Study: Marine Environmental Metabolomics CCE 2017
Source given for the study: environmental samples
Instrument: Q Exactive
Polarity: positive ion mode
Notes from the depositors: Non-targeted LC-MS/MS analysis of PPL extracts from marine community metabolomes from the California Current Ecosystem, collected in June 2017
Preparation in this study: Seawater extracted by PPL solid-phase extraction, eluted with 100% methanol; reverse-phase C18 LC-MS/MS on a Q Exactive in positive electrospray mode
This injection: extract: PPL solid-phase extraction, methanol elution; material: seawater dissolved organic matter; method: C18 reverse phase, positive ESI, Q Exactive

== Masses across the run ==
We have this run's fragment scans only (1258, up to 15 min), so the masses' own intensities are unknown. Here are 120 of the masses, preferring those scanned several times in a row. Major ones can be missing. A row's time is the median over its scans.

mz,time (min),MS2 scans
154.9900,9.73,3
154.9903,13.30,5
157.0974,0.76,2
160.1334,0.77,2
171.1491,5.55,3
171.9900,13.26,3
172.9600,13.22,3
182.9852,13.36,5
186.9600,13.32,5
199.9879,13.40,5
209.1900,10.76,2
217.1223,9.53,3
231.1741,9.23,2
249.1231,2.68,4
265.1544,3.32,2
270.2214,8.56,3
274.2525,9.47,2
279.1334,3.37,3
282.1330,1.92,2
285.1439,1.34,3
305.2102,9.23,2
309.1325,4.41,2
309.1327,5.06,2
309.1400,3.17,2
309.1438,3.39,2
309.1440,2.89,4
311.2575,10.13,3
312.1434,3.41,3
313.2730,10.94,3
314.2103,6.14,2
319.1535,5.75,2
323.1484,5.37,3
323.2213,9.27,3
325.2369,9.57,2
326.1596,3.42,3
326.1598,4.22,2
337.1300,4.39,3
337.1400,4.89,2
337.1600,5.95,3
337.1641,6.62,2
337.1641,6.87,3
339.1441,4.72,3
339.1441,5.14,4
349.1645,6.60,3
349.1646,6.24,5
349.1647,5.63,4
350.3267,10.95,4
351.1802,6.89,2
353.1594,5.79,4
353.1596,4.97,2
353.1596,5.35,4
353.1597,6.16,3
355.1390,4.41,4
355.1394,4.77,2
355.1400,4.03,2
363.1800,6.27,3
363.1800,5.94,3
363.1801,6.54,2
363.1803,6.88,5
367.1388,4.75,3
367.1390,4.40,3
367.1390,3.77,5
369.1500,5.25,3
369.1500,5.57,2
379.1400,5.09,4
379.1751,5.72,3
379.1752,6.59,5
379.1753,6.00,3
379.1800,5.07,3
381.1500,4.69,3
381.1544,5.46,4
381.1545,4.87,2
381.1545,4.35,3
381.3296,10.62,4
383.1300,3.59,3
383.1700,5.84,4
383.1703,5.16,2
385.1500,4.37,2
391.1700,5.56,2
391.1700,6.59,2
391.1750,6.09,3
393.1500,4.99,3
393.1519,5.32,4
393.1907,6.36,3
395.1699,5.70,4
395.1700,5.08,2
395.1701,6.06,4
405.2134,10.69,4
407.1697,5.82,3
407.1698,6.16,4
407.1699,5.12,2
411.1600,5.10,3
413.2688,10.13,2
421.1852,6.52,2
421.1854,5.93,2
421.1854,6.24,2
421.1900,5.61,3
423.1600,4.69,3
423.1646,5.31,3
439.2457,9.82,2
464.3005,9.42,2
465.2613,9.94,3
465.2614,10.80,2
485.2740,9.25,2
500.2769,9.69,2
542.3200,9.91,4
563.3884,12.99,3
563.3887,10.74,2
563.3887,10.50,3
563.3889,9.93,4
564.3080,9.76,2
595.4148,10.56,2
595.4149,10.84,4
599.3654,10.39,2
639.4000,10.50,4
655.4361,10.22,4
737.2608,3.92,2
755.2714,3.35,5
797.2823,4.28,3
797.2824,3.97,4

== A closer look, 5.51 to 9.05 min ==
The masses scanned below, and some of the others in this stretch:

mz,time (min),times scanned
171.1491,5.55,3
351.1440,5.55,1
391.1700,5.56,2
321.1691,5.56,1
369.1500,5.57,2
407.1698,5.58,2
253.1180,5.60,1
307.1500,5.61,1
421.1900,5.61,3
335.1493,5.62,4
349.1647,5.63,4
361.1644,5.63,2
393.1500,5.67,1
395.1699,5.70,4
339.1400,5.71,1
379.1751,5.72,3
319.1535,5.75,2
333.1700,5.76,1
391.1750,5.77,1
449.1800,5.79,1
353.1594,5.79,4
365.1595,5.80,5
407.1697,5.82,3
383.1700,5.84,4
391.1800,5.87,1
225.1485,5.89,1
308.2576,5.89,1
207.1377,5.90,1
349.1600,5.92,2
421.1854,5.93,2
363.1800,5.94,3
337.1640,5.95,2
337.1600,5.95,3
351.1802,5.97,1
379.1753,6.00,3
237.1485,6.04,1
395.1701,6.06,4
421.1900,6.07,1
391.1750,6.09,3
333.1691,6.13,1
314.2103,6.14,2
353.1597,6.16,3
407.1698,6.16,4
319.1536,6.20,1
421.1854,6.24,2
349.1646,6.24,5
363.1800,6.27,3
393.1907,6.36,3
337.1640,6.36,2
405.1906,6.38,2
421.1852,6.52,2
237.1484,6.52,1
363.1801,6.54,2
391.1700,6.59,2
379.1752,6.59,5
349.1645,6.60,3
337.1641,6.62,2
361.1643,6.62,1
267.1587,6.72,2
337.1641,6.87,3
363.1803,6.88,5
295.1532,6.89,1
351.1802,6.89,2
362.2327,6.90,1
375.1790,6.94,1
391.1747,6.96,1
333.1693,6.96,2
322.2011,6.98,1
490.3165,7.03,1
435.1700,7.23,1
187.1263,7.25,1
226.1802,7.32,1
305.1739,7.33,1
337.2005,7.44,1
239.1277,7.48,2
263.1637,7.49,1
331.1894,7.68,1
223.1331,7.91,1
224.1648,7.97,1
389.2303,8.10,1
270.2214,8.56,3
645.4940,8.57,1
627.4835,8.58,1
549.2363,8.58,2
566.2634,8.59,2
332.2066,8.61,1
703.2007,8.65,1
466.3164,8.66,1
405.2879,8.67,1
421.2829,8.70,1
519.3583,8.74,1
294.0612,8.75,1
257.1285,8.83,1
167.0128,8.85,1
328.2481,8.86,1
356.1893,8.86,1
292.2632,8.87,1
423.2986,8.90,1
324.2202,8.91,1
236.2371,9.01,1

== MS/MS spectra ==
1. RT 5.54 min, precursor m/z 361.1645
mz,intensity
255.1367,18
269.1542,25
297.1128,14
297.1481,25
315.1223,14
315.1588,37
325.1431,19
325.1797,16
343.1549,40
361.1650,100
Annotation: Ion formula C20H25O6+; adduct and structure open. Estimated probability 1.00.
Peaks:
269.1542 C18H21O2+ (loss of C2H4O4)
297.1128 C18H17O4+
297.1481 C19H21O3+ (loss of CH2O2 + H2O)
315.1223 C18H19O5+ (loss of C2H6O)
315.1588 C19H23O4+ (loss of CH2O2)
325.1431 C20H21O4+ (loss of 2 H2O)
343.1549 C20H23O5+ (loss of H2O)
361.1650 C20H25O6+ precursor

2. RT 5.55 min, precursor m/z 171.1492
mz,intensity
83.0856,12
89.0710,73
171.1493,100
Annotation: C9H19N2O+; most likely C9H18N2O as [M+H]+. No structure assigned. Estimated probability 0.93.
Possible structures for C9H18N2O [M+H]+ (probability):
2-amino-N-cyclohexylpropanamide, CC(N)C(=O)NC1CCCCC1, p=0.08
2-(methylamino)-N-(1-methylcyclopentyl)acetamide, CNCC(=O)NC1(C)CCCC1, p=0.04
1-Cyclohexyl-3-ethylurea, CCNC(=O)NC1CCCCC1, p=0.04
something else, p=0.84
Peaks:
83.0856 C6H11+ (loss of C3H8N2O)
89.0710 C3H9N2O+ (loss of C6H10)
171.1493 C9H19N2O+ precursor

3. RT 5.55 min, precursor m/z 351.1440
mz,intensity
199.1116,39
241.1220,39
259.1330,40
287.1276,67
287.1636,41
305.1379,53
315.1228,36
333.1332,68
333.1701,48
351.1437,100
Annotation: Ion formula C18H23O7+; adduct and structure open. Estimated probability 1.00.
Peaks:
199.1116 C14H15O+ (loss of C4H8O6)
241.1220 C16H17O2+ (loss of C2H6O5)
259.1330 C16H19O3+ (loss of C2H4O4)
287.1276 C17H19O4+ (loss of CH2O2 + H2O)
305.1379 C17H21O5+ (loss of CH2O2)
315.1228 C18H19O5+ (loss of 2 H2O)
333.1332 C18H21O6+ (loss of H2O)
351.1437 C18H23O7+ precursor

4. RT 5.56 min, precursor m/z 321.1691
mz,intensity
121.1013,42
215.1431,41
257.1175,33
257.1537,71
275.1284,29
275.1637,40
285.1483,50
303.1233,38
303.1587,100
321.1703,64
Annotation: Ion formula C18H25O5+; adduct and structure open. Estimated probability 1.00.
Peaks:
121.1013 C9H13+
215.1431 C15H19O+ (loss of C3H6O4)
257.1175 C16H17O3+
257.1537 C17H21O2+ (loss of CH2O2 + H2O)
275.1284 C16H19O4+ (loss of C2H6O)
275.1637 C17H23O3+ (loss of CH2O2)
285.1483 C18H21O3+ (loss of 2 H2O)
303.1587 C18H23O4+ (loss of H2O)
321.1703 C18H25O5+ precursor

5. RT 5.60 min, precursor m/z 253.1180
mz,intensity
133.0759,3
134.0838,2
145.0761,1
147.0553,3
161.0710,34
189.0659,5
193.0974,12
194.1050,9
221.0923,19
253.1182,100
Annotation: Ion formula C12H17N2O4+; adduct and structure open. Estimated probability 1.00.
Peaks:
133.0759 C8H9N2+ (loss of C4H8O4)
147.0553 C8H7N2O+ (loss of C4H10O3)
161.0710 C9H9N2O+ (loss of C3H8O3)
189.0659 C10H9N2O2+
193.0974 C10H13N2O2+ (loss of C2H4O2)
194.1050 C10H14N2O2+•
221.0923 C11H13N2O3+ (loss of CH4O)
253.1182 C12H17N2O4+ precursor

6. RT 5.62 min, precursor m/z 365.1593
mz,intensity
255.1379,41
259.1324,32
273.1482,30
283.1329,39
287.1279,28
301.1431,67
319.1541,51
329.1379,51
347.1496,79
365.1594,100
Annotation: C19H25O7+; most likely C19H24O7 as [M+H]+. No structure assigned. Estimated probability 0.89.
Peaks:
255.1379 C17H19O2+ (loss of C2H6O5)
259.1324 C16H19O3+ (loss of C3H6O4)
273.1482 C17H21O3+ (loss of C2H4O4)
283.1329 C18H19O3+
287.1279 C17H19O4+ (loss of C2H6O3)
301.1431 C18H21O4+ (loss of CH2O2 + H2O)
319.1541 C18H23O5+ (loss of CH2O2)
329.1379 C19H21O5+ (loss of 2 H2O)
347.1496 C19H23O6+ (loss of H2O)
365.1594 C19H25O7+ precursor

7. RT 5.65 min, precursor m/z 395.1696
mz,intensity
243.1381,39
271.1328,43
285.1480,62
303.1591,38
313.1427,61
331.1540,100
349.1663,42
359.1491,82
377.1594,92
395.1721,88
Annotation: C20H27O8+; most likely C20H26O8 as [M+H]+. No structure assigned. Estimated probability 0.84.
Peaks:
243.1381 C16H19O2+ (loss of C4H8O6)
271.1328 C17H19O3+ (loss of C3H8O5)
285.1480 C18H21O3+ (loss of C2H6O5)
303.1591 C18H23O4+ (loss of C2H4O4)
313.1427 C19H21O4+
331.1540 C19H23O5+ (loss of CH2O2 + H2O)
359.1491 C20H23O6+ (loss of 2 H2O)
377.1594 C20H25O7+ (loss of H2O)
395.1721 C20H27O8+ precursor

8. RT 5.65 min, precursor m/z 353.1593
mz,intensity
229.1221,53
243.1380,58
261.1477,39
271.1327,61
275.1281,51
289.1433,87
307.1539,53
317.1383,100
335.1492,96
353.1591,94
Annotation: C18H25O7+; most likely C18H24O7 as [M+H]+. No structure assigned. Estimated probability 0.92.
Peaks:
229.1221 C15H17O2+ (loss of C3H8O5)
243.1380 C16H19O2+ (loss of C2H6O5)
271.1327 C17H19O3+
275.1281 C16H19O4+ (loss of C2H6O3)
289.1433 C17H21O4+ (loss of CH2O2 + H2O)
307.1539 C17H23O5+ (loss of CH2O2)
317.1383 C18H21O5+ (loss of 2 H2O)
335.1492 C18H23O6+ (loss of H2O)
353.1591 C18H25O7+ precursor

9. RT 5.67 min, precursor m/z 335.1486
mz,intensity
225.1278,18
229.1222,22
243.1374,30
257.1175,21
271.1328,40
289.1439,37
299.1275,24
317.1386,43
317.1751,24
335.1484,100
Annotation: Ion formula C18H23O6+; adduct and structure open. Estimated probability 1.00.
Peaks:
225.1278 C16H17O+ (loss of C2H6O5)
229.1222 C15H17O2+ (loss of C3H6O4)
243.1374 C16H19O2+ (loss of C2H4O4)
257.1175 C16H17O3+ (loss of C2H6O3)
271.1328 C17H19O3+ (loss of CH2O2 + H2O)
289.1439 C17H21O4+ (loss of CH2O2)
299.1275 C18H19O4+ (loss of 2 H2O)
317.1386 C18H21O5+ (loss of H2O)
335.1484 C18H23O6+ precursor

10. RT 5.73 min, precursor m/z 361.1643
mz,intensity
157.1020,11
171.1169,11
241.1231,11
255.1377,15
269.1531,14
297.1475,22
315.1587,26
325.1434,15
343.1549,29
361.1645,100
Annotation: Ion formula C20H25O6+; adduct and structure open. Estimated probability 1.00.
Peaks:
171.1169 C13H15+ (loss of C7H10O6)
241.1231 C16H17O2+ (loss of C4H8O4)
255.1377 C17H19O2+ (loss of C3H6O4)
269.1531 C18H21O2+ (loss of C2H4O4)
315.1587 C19H23O4+ (loss of CH2O2)
325.1434 C20H21O4+ (loss of 2 H2O)
343.1549 C20H23O5+ (loss of H2O)
361.1645 C20H25O6+ precursor

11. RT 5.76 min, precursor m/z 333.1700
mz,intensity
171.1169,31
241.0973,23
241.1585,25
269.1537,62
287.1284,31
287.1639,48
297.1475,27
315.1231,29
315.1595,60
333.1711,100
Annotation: Ion formula C19H25O5+; adduct and structure open. Estimated probability 1.00.
Peaks:
171.1169 C13H15+ (loss of C6H10O5)
241.1585 C17H21O+ (loss of C2H4O4)
269.1537 C18H21O2+ (loss of CH2O2 + H2O)
287.1284 C17H19O4+ (loss of C2H6O)
287.1639 C18H23O3+ (loss of CH2O2)
315.1595 C19H23O4+ (loss of H2O)
333.1711 C19H25O5+ precursor

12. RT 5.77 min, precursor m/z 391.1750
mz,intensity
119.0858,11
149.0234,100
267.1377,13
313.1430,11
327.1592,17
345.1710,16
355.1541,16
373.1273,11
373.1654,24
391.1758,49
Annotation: Ion formula C21H27O7+; adduct and structure open. Estimated probability 1.00.
Peaks:
119.0858 C9H11+
149.0234 C8H5O3+
267.1377 C18H19O2+ (loss of C3H8O5)
313.1430 C19H21O4+ (loss of C2H6O3)
327.1592 C20H23O4+ (loss of CH2O2 + H2O)
345.1710 C20H25O5+ (loss of CH2O2)
355.1541 C21H23O5+ (loss of 2 H2O)
373.1654 C21H25O6+ (loss of H2O)
391.1758 C21H27O7+ precursor

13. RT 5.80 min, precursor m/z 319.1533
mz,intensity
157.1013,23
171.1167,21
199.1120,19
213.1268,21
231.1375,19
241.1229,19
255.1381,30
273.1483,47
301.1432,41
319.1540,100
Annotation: Ion formula C18H23O5+; adduct and structure open. Estimated probability 1.00.
Peaks:
171.1167 C13H15+ (loss of C5H8O5)
199.1120 C14H15O+ (loss of C4H8O4)
213.1268 C15H17O+ (loss of C3H6O4)
231.1375 C15H19O2+ (loss of C3H4O3)
241.1229 C16H17O2+ (loss of C2H6O3)
255.1381 C17H19O2+ (loss of CH2O2 + H2O)
273.1483 C17H21O3+ (loss of CH2O2)
301.1432 C18H21O4+ (loss of H2O)
319.1540 C18H23O5+ precursor

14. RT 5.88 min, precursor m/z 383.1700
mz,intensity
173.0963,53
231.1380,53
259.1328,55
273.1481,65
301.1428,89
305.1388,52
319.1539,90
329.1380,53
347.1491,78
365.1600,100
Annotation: C19H27O8+; most likely C19H26O8 as [M+H]+. No structure assigned. Estimated probability 0.94.
Peaks:
173.0963 C12H13O+
231.1380 C15H19O2+ (loss of C4H8O6)
259.1328 C16H19O3+ (loss of C3H8O5)
273.1481 C17H21O3+ (loss of C2H6O5)
301.1428 C18H21O4+
305.1388 C17H21O5+ (loss of C2H6O3)
319.1539 C18H23O5+ (loss of CH2O2 + H2O)
329.1380 C19H21O5+ (loss of 3 H2O)
347.1491 C19H23O6+ (loss of 2 H2O)
365.1600 C19H25O7+ (loss of H2O)

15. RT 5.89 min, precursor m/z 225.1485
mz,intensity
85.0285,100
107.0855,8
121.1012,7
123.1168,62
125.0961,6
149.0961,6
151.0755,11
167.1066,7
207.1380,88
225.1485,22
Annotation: C13H21O3+; most likely C13H20O3 as [M+H]+. No structure assigned. Estimated probability 0.96.
Peaks:
85.0285 C4H5O2+ (loss of C9H16O)
107.0855 C8H11+ (loss of C5H10O3)
121.1012 C9H13+ (loss of C4H8O3)
123.1168 C9H15+ (loss of C4H6O3)
125.0961 C8H13O+ (loss of C5H8O2)
149.0961 C10H13O+ (loss of C3H8O2)
151.0755 C9H11O2+ (loss of C4H10O)
167.1066 C10H15O2+ (loss of C3H6O)
207.1380 C13H19O2+ (loss of H2O)
225.1485 C13H21O3+ precursor

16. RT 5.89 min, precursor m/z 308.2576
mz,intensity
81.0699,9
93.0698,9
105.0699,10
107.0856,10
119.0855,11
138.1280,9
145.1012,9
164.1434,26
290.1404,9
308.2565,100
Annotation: Ion formula C19H34NO2+; adduct and structure open. Estimated probability 0.94.
Peaks:
81.0699 C6H9+
93.0698 C7H9+
105.0699 C8H9+
107.0856 C8H11+
119.0855 C9H11+ (loss of C10H23NO2)
138.1280 C9H16N+ (loss of C10H18O2)
164.1434 C11H18N+ (loss of C8H16O2)
308.2565 C19H34NO2+ precursor

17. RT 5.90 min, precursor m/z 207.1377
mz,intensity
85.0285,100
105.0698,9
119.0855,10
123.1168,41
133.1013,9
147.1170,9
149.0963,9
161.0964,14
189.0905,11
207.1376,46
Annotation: Comes out with scan 15, and together they fit one molecule, C13H20O3, as [M+H]+ there and [M+H-H2O]+ here. The ion is then C13H19O2+.
Peaks:
85.0285 C4H5O2+ (loss of C9H14)
105.0698 C8H9+ (loss of C5H10O2)
119.0855 C9H11+ (loss of C4H8O2)
123.1168 C9H15+ (loss of C4H4O2)
133.1013 C10H13+ (loss of C3H6O2)
147.1170 C11H15+ (loss of C2H4O2)
149.0963 C10H13O+ (loss of C3H6O)
161.0964 C11H13O+ (loss of C2H6O)
207.1376 C13H19O2+ precursor

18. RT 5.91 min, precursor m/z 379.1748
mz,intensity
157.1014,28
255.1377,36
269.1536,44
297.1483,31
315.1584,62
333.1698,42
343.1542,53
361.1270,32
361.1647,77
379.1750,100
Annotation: C20H27O7+; most likely C20H26O7 as [M+H]+. No structure assigned. Estimated probability 0.93.
Peaks:
255.1377 C17H19O2+ (loss of C3H8O5)
269.1536 C18H21O2+ (loss of C2H6O5)
297.1483 C19H21O3+
315.1584 C19H23O4+ (loss of CH2O2 + H2O)
333.1698 C19H25O5+ (loss of CH2O2)
343.1542 C20H23O5+ (loss of 2 H2O)
361.1647 C20H25O6+ (loss of H2O)
379.1750 C20H27O7+ precursor

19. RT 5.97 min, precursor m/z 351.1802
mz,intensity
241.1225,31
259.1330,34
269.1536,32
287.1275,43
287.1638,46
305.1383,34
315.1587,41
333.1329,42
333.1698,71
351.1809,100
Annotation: C19H27O6+; most likely C19H26O6 as [M+H]+. No structure assigned. Estimated probability 0.90.
Peaks:
241.1225 C16H17O2+
259.1330 C16H19O3+ (loss of C3H8O3)
269.1536 C18H21O2+
287.1275 C17H19O4+
287.1638 C18H23O3+ (loss of CH2O2 + H2O)
305.1383 C17H21O5+ (loss of C2H6O)
315.1587 C19H23O4+ (loss of 2 H2O)
333.1698 C19H25O5+ (loss of H2O)
351.1809 C19H27O6+ precursor

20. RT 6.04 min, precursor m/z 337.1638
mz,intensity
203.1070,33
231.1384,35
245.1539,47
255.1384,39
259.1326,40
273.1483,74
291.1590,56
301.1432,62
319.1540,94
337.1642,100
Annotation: Ion formula C18H25O6+; adduct and structure open. Estimated probability 1.00.
Peaks:
203.1070 C13H15O2+ (loss of C5H10O4)
231.1384 C15H19O2+ (loss of C3H6O4)
245.1539 C16H21O2+ (loss of C2H4O4)
255.1384 C17H19O2+
259.1326 C16H19O3+ (loss of C2H6O3)
273.1483 C17H21O3+ (loss of CH2O2 + H2O)
291.1590 C17H23O4+ (loss of CH2O2)
301.1432 C18H21O4+ (loss of 2 H2O)
319.1540 C18H23O5+ (loss of H2O)
337.1642 C18H25O6+ precursor

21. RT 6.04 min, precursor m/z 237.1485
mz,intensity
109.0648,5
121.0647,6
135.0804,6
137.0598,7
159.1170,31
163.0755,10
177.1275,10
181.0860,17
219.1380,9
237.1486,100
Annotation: C14H21O3+; most likely C14H20O3 as [M+H]+. No structure assigned. Estimated probability 0.90.
Peaks:
109.0648 C7H9O+ (loss of C7H12O2)
121.0647 C8H9O+ (loss of C6H12O2)
135.0804 C9H11O+ (loss of C5H10O2)
137.0598 C8H9O2+ (loss of C6H12O)
159.1170 C12H15+ (loss of C2H6O3)
163.0755 C10H11O2+ (loss of C4H10O)
177.1275 C12H17O+ (loss of C2H4O2)
181.0860 C10H13O3+ (loss of C4H8)
219.1380 C14H19O2+ (loss of H2O)
237.1486 C14H21O3+ precursor

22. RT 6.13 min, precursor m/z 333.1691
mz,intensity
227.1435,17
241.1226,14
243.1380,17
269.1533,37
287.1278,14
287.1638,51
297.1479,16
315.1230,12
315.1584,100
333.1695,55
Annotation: Ion formula C19H25O5+; adduct and structure open. Estimated probability 1.00.
Peaks:
227.1435 C16H19O+ (loss of C3H6O4)
241.1226 C16H17O2+ (loss of C3H8O3)
243.1380 C16H19O2+ (loss of C3H6O3)
269.1533 C18H21O2+ (loss of CH2O2 + H2O)
287.1278 C17H19O4+ (loss of C2H6O)
287.1638 C18H23O3+ (loss of CH2O2)
297.1479 C19H21O3+ (loss of 2 H2O)
315.1584 C19H23O4+ (loss of H2O)
333.1695 C19H25O5+ precursor

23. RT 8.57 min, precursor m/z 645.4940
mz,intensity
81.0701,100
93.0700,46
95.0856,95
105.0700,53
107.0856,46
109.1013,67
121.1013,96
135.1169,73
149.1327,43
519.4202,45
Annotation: Tentative composition C36H69O9+. Another ion of the same compound would help confirm this. Estimated probability 0.60.
Peaks:
81.0701 C6H9+
93.0700 C7H9+
95.0856 C7H11+
105.0700 C8H9+
107.0856 C8H11+
109.1013 C8H13+
121.1013 C9H13+
135.1169 C10H15+
149.1327 C11H17+

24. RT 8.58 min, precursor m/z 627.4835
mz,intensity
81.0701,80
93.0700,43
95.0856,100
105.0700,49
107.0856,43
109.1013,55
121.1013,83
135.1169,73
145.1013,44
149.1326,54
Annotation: C36H67O8+; most likely C36H66O8 as [M+H]+. No structure assigned. Estimated probability 0.84.
Peaks:
81.0701 C6H9+
93.0700 C7H9+
95.0856 C7H11+
105.0700 C8H9+
107.0856 C8H11+
109.1013 C8H13+
121.1013 C9H13+
135.1169 C10H15+
149.1326 C11H17+

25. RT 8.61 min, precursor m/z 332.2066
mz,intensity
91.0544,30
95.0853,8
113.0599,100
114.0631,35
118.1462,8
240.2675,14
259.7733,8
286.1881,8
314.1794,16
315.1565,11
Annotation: Low-mass fragments fit 113.0599 C6H9O2+, 95.0853 C7H11+, 91.0544 C7H7+.

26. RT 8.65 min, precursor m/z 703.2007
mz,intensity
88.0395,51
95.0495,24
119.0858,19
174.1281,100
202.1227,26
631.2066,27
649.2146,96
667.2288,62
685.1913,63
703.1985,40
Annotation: Neutral losses: H2O to 685.1913. Low-mass fragments fit 174.1281 C12H16N+, 119.0858 C9H11+, 95.0495 C6H7O+, 88.0395 C3H6NO2+.

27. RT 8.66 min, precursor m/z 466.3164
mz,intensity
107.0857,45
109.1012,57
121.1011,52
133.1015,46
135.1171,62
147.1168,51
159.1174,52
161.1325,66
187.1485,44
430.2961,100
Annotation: Ion formula C26H44NO6+; adduct and structure open. Estimated probability 1.00.
Peaks:
107.0857 C8H11+
109.1012 C8H13+
121.1011 C9H13+
133.1015 C10H13+
135.1171 C10H15+
147.1168 C11H15+
159.1174 C12H15+
161.1325 C12H17+
187.1485 C14H19+
430.2961 C26H40NO4+ (loss of 2 H2O)

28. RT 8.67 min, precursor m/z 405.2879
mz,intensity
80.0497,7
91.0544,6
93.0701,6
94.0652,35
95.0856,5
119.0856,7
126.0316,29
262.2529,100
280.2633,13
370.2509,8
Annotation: Tentative composition C20H42N2O4P+. Estimated probability 0.54.
Possible structures for C20H41N2O4P [M+H]+ (probability):
CCCCCCCCCC=CCCC=CC(O)C(N)COP(=O)(O)CCN (in silico), p=0.13
something else, p=0.87
Peaks:
80.0497 C5H6N+
91.0544 C7H7+
93.0701 C7H9+
94.0652 C6H8N+
95.0856 C7H11+
119.0856 C9H11+
126.0316 C2H9NO3P+
262.2529 C18H32N+
280.2633 C18H34NO+ (loss of C2H8NO3P)
370.2509 C20H37NO3P+ (loss of H2O + NH3)

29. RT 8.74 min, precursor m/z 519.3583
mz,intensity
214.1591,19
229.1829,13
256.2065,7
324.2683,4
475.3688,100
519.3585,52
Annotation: C33H47N2O3+; most likely C33H46N2O3 as [M+H]+. No structure assigned. Estimated probability 0.73.
Peaks:
214.1591 C15H20N+
229.1829 C16H23N+•
256.2065 C18H26N+
475.3688 C32H47N2O+ (loss of CO2)
519.3585 C33H47N2O3+ precursor

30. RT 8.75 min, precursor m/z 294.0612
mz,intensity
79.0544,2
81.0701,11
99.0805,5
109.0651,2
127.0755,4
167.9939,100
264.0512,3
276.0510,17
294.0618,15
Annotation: Neutral losses: H2O to 276.0510. Ranked ion formulas (unconfirmed): C14H16NO2S2+, score 0.84. Top candidate: [M+H]+ of C14H15NO2S2. If C14H16NO2S2+: fragment formulas: 276.0510 C14H14NOS2+, 167.9939 C7H6NS2+, 127.0755 C7H11O2+, 99.0805 C6H11O+, 81.0701 C6H9+.

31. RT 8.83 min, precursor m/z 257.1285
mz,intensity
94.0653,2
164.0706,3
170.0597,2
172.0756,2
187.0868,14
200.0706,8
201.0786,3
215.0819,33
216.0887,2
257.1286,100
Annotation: IPPD-Q, C15H16N2O2, [M+H]+, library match (level 2). SMILES CC(C)NC1=CC(=O)C(Nc2ccccc2)=CC1=O.
Peaks:
94.0653 C6H8N+ from *Nc1ccccc1
164.0706 C9H10NO2+ from *C1=CC(=O)C(NC(C)C)=CC1=O
170.0597 C11H8NO+ (loss of C4H9NO)
172.0756 C11H10NO+ (loss of C4H7NO)
187.0868 C11H11N2O+ (loss of C4H6O)
200.0706 C12H10NO2+ from *C1=CC(=O)C(Nc2ccccc2)=CC1=O
215.0819 C12H11N2O2+ (loss of C3H6)
257.1286 C15H17N2O2+ precursor

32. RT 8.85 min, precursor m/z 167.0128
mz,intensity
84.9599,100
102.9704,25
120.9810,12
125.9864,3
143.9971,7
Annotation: Likely inorganic or metal-containing ion. Estimated probability 0.80.

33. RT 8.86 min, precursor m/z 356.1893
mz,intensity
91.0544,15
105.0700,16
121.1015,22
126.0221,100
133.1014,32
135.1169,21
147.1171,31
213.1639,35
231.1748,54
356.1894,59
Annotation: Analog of FA 20:4 amide of taurine; mass difference -56.0626, -C4H8. So [M+H]+ of C18H29NO4S. Likely change: C4H8 fewer (shorter chain). Treat the relationship as a lead only.
Peaks:
91.0544 C7H7+
105.0700 C8H9+
121.1015 C9H13+
126.0221 C2H8NO3S+
133.1014 C10H13+
135.1169 C10H15+
147.1171 C11H15+
213.1639 C16H21+
231.1748 C16H23O+ (loss of C2H7NO3S)
356.1894 C18H30NO4S+ precursor

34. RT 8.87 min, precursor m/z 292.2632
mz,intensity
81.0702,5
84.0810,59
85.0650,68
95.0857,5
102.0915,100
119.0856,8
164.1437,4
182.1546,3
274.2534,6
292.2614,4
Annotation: Ion formula C19H34NO+; adduct and structure open. Estimated probability 0.97.
Peaks:
81.0702 C6H9+
84.0810 C5H10N+
85.0650 C5H9O+
95.0857 C7H11+ (loss of C12H23NO)
102.0915 C5H12NO+ (loss of C14H22)
119.0856 C9H11+ (loss of C10H23NO)
274.2534 C19H32N+ (loss of H2O)
292.2614 C19H34NO+ precursor

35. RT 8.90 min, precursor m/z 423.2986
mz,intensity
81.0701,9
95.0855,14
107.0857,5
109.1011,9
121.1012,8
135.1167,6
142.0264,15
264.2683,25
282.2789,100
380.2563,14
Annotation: C20H44N2O5P+; most likely C20H43N2O5P as [M+H]+. No structure assigned. Estimated probability 0.86.
Peaks:
81.0701 C6H9+
95.0855 C7H11+
107.0857 C8H11+
109.1011 C8H13+
121.1012 C9H13+
135.1167 C10H15+
142.0264 C2H9NO4P+
264.2683 C18H34N+
282.2789 C18H36NO+ (loss of C2H8NO4P)
380.2563 C18H39NO5P+ (loss of C2H5N)

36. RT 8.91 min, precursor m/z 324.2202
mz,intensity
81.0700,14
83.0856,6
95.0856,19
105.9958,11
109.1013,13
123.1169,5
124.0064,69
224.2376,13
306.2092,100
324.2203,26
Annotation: C15H34NO4S+; most likely C15H33NO4S as [M+H]+. No structure assigned. Estimated probability 0.97. Class: Organic sulfonic acids and derivatives.
Possible structures for C15H33NO4S [M+H]+ (probability):
CCCCCCCCCCCCC(O)C(N)CS(=O)(=O)O (in silico), p=0.13
CC(C)CCCCCCCCCC(O)C(N)CS(=O)(=O)O (in silico), p=0.03
something else, p=0.84
Peaks:
81.0700 C6H9+
83.0856 C6H11+
95.0856 C7H11+
105.9958 C2H4NO2S+
109.1013 C8H13+
123.1169 C9H15+
124.0064 C2H6NO3S+
224.2376 C15H30N+
306.2092 C15H32NO3S+ (loss of H2O)
324.2203 C15H34NO4S+ precursor

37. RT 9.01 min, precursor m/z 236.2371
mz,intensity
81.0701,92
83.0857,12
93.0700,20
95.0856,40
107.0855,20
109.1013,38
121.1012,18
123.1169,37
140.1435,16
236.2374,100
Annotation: C16H30N+; most likely C16H29N as [M+H]+. No structure assigned. Estimated probability 0.88.
Peaks:
81.0701 C6H9+ (loss of C10H21N)
83.0857 C6H11+ (loss of C10H19N)
93.0700 C7H9+ (loss of C9H21N)
95.0856 C7H11+ (loss of C9H19N)
107.0855 C8H11+ (loss of C8H19N)
109.1013 C8H13+ (loss of C8H17N)
121.1012 C9H13+ (loss of C7H17N)
123.1169 C9H15+ (loss of C7H15N)
140.1435 C9H18N+ (loss of C7H12)
236.2374 C16H30N+ precursor

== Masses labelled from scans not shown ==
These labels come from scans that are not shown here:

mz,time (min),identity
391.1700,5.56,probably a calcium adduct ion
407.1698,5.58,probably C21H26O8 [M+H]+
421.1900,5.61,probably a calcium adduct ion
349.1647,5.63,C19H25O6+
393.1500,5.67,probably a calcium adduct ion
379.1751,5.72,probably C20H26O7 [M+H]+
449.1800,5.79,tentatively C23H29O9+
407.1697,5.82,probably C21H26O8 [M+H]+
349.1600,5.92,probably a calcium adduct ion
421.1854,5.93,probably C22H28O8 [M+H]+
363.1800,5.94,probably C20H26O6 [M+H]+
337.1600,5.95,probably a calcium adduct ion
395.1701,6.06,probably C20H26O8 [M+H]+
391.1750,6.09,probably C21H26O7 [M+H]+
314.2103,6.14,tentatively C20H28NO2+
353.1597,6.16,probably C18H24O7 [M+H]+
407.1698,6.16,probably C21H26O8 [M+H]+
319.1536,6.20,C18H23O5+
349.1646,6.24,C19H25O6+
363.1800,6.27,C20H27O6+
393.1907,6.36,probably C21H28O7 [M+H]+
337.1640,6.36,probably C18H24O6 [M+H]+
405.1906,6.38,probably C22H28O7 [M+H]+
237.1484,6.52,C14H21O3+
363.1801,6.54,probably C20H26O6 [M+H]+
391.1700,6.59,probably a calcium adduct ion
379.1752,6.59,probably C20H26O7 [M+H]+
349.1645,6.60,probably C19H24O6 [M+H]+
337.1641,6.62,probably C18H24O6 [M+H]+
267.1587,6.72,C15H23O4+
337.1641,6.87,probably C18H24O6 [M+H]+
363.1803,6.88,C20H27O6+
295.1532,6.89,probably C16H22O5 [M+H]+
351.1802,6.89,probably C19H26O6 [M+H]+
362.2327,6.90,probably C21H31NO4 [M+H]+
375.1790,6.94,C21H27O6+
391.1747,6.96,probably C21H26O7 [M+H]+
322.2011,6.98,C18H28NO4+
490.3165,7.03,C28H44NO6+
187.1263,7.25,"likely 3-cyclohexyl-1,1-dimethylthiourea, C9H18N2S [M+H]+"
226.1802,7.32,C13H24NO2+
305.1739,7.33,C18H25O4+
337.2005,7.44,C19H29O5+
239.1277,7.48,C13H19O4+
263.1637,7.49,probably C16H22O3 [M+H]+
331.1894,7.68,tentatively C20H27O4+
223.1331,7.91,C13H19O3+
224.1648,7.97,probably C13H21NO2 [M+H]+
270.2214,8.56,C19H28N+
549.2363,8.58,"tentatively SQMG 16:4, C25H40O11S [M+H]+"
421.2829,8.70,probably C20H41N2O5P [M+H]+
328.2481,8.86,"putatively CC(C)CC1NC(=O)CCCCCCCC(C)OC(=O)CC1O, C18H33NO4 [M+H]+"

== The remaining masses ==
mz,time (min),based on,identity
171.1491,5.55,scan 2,probably C9H18N2O [M+H]+
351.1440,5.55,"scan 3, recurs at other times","C18H23O7+ (perhaps background, or a peak's tail)"
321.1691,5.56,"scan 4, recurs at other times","C18H25O5+ (perhaps background, or a peak's tail)"
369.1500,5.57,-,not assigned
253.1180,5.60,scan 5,C12H17N2O4+
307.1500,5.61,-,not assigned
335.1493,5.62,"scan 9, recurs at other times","C18H23O6+ (perhaps background, or a peak's tail)"
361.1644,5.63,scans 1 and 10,C20H25O6+
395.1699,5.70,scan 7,probably C20H26O8 [M+H]+
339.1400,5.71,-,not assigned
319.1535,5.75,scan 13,C18H23O5+
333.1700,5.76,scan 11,C19H25O5+
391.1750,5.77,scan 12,C21H27O7+
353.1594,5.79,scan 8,probably C18H24O7 [M+H]+
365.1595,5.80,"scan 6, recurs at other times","probably C19H24O7 [M+H]+ (perhaps background, or a peak's tail)"
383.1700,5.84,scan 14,probably C19H26O8 [M+H]+
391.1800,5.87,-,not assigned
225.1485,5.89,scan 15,probably C13H20O3 [M+H]+
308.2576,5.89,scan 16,C19H34NO2+
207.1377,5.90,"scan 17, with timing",probably [M+H-H2O]+ of the molecule that gives 225.1485 (C13H20O3)
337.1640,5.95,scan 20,C18H25O6+
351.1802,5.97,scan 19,probably C19H26O6 [M+H]+
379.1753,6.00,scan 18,probably C20H26O7 [M+H]+
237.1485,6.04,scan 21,probably C14H20O3 [M+H]+
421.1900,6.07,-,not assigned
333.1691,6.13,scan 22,C19H25O5+
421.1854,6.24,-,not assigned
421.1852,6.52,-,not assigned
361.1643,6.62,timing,probably [M+H-H2O]+ of the molecule that gives 379.1752 (C20H26O7)
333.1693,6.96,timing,probably [M+H-H2O]+ of the molecule that gives 351.1802 (C19H26O6)
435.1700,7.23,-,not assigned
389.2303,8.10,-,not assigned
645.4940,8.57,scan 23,tentatively C36H69O9+
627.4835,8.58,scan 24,probably C36H66O8 [M+H]+
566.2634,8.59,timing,probably [M+NH4]+ of the molecule that gives 549.2363 (tentatively SQMG 16:4)
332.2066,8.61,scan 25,not assigned
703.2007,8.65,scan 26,not assigned
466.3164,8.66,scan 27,C26H44NO6+
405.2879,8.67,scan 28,tentatively C20H42N2O4P+
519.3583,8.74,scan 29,probably C33H46N2O3 [M+H]+
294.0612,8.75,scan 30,not assigned
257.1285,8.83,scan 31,"putatively IPPD-Q, C15H16N2O2 [M+H]+, usually a lab contaminant"
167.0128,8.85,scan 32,probably an inorganic or metal-containing ion
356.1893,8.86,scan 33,probably C18H29NO4S [M+H]+
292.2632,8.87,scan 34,C19H34NO+
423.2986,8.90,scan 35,probably C20H43N2O5P [M+H]+
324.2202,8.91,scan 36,probably C15H33NO4S [M+H]+
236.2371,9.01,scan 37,probably C16H29N [M+H]+

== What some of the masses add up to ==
- At 5.89 min, 2 masses probably come from one molecule, C13H20O3: 225.1485 [M+H]+ and 207.1377 [M+H-H2O]+.
- At 6.59 min, 2 masses probably come from one molecule, C20H26O7: 379.1752 [M+H]+ and 361.1643 [M+H-H2O]+.
- At 6.89 min, 2 masses probably come from one molecule, C19H26O6: 351.1802 [M+H]+ and 333.1693 [M+H-H2O]+.
- At 8.58 min, 2 masses probably come from one molecule, tentatively SQMG 16:4 (C25H40O11S): 549.2363 [M+H]+ and 566.2634 [M+NH4]+.